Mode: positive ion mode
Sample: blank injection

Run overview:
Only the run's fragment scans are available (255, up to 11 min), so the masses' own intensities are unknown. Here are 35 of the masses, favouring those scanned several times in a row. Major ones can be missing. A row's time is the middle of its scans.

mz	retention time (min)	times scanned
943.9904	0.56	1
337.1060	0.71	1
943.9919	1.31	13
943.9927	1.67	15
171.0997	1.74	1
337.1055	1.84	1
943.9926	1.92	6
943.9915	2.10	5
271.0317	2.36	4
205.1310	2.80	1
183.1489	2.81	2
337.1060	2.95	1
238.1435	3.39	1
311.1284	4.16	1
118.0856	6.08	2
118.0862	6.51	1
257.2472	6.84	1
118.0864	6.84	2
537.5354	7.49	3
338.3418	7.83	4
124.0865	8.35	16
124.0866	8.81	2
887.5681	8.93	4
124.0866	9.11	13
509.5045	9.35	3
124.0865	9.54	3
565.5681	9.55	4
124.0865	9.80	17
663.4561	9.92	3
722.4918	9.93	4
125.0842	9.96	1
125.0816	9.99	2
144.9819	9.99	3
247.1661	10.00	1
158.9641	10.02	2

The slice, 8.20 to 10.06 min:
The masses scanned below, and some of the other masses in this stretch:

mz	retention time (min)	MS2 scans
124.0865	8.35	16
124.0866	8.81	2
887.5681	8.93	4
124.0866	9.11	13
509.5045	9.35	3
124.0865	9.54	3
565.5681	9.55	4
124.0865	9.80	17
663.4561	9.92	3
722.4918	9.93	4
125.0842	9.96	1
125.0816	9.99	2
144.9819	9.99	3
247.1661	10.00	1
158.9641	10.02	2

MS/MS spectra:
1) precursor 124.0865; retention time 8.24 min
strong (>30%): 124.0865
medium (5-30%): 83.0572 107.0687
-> Best ion formula, uncertain: C6H10N3+. A better scan would help confirm this.

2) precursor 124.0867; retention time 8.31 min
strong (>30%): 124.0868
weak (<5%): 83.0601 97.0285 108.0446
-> Ion formula C6H10N3+; adduct and structure open.

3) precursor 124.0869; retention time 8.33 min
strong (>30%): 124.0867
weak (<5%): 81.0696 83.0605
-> Ion formula C6H10N3+; adduct and structure open. A better scan would help confirm this.

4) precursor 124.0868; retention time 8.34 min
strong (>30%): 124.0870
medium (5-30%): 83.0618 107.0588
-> Best ion formula, uncertain: C6H10N3+. A better scan would help confirm this.

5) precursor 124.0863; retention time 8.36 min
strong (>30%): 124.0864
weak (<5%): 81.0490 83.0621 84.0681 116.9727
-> Best ion formula, uncertain: C6H10N3+.

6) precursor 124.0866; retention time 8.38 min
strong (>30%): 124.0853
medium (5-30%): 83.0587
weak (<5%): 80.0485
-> Ion formula C6H10N3+; adduct and structure open. A better scan would help confirm this.

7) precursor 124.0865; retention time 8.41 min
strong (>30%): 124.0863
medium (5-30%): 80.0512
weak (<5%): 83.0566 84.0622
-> Best ion formula, uncertain: C6H10N3+.

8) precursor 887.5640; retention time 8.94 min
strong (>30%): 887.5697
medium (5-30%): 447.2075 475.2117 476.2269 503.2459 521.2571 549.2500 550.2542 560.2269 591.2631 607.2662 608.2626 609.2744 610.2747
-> Best ion formula, uncertain: C55H75N4O6+. A better scan would help confirm this. Estimated probability 0.77.
Ranked candidates for C55H74N4O6 [M+H]+: Bacteriochlorophyll B, CC=C1c2cc3[nH]c4c(c3C)C(=O)C(C(=O)OC)c4c3nc(cc4[nH]c(cc(n2)C1C)c(C(C)=O)c4C)C(C)C3CCC(=O)OCC=C(C)CCCC(C)CCCC(C)CCCC(C)C, p=0.14 | C=Cc1c2[nH]c(c1C)C=C1NC(=C3c4[nH]c(c(C)c4C(=O)C3C(=O)OC)C=c3[nH]c(c(C=O)c3CC)=C2)C(CCC(=O)OCC=C(C)CCCC(C)CCCC(C)CCCC(C)C)C1C, p=0.04 | something else, p=0.82
Peaks: 503.2459 C32H31N4O2+ | 521.2571 C32H33N4O3+ | 549.2500 C33H33N4O4+ | 550.2542 C33H34N4O4+• | 560.2269 C35H32N2O5+• | 591.2631 C35H35N4O5+ | 607.2662 C36H37N3O6+• | 608.2626 C35H36N4O6+• | 609.2744 C35H37N4O6+ | 610.2747 C35H38N4O6+• | 887.5697 C55H75N4O6+ (precursor)

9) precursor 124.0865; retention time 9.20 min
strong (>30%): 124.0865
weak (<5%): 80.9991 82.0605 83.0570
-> Ion formula C6H10N3+; adduct and structure open. A better scan would help confirm this.

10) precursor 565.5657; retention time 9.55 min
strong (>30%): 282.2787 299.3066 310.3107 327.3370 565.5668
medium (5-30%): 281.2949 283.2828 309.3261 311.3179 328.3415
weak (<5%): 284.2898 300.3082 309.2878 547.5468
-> [M+H]+ of C36H72N2O2; probably N-[2-(hexadecanoylamino)ethyl]octadecanamide, CCCCCCCCCCCCCCCCCC(=O)NCCNC(=O)CCCCCCCCCCCCCCC or a near isomer. Estimated probability 0.73.
Peaks: 281.2949 C18H37N2+ | 282.2787 C18H36NO+ | 299.3066 C18H39N2O+ | 309.3261 C20H41N2+ | 310.3107 C20H40NO+ | 327.3370 C20H43N2O+ | 565.5668 C36H73N2O2+ (precursor)

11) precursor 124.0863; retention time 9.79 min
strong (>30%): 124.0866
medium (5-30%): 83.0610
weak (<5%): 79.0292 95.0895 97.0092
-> Best ion formula, uncertain: C6H10N3+. Estimated probability 0.81.
Peaks: 79.0292 C4H3N2+ (C2H7N lost) | 83.0610 C4H7N2+ (C2H3N lost) | 124.0866 C6H10N3+ (precursor)

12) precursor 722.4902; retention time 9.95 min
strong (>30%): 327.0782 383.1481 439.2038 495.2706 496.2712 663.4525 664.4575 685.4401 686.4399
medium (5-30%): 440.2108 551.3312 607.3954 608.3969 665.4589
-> Best ion formula, uncertain: C44H69NO5P+. Estimated probability 0.58.
Peaks: 439.2038 C26H32O4P+ | 440.2108 C26H33O4P+• | 551.3312 C34H48O4P+ (C10H21NO lost) | 663.4525 C42H64O4P+ (C2H5NO lost) | 664.4575 C42H65O4P+•

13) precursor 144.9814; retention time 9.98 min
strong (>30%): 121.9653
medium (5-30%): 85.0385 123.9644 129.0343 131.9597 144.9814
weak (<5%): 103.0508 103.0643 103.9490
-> Reads as inorganic or metal-containing ion. Estimated probability 0.80.

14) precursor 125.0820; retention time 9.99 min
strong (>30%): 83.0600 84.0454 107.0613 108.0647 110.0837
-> Ion formula C5H9N4+; adduct and structure open. A better scan would help confirm this.

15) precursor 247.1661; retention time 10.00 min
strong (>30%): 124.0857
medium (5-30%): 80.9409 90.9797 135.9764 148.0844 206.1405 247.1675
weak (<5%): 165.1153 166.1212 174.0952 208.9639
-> Best ion formula, uncertain: C12H19N6+. A better scan would help confirm this. Estimated probability 0.86.
Peaks: 124.0857 C6H10N3+ (C6H9N3 lost) | 206.1405 C10H16N5+ (C2H3N lost) | 247.1675 C12H19N6+ (precursor)

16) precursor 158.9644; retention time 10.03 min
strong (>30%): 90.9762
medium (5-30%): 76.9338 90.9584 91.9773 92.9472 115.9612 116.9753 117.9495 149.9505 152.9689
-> Reads as salt cluster ion. A better scan would help confirm this. Estimated probability 0.64.

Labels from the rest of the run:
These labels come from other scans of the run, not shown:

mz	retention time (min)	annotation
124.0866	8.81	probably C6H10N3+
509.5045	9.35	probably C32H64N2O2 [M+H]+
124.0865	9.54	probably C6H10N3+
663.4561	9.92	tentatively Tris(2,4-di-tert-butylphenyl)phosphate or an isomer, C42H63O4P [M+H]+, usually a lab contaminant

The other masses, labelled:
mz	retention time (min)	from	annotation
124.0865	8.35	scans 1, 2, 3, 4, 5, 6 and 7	tentatively C6H10N3+
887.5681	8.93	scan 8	tentatively C55H75N4O6+
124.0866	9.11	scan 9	probably C6H10N3+
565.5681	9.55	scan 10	likely N-[2-(hexadecanoylamino)ethyl]octadecanamide or an isomer, C36H72N2O2 [M+H]+, usually a lab contaminant
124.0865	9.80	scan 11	tentatively C6H10N3+
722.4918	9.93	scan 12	tentatively C44H69NO5P+
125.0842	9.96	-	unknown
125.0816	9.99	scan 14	probably C5H9N4+
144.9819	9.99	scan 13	probably an inorganic or metal-containing ion
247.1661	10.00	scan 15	tentatively C12H19N6+
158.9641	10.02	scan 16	probably a salt cluster ion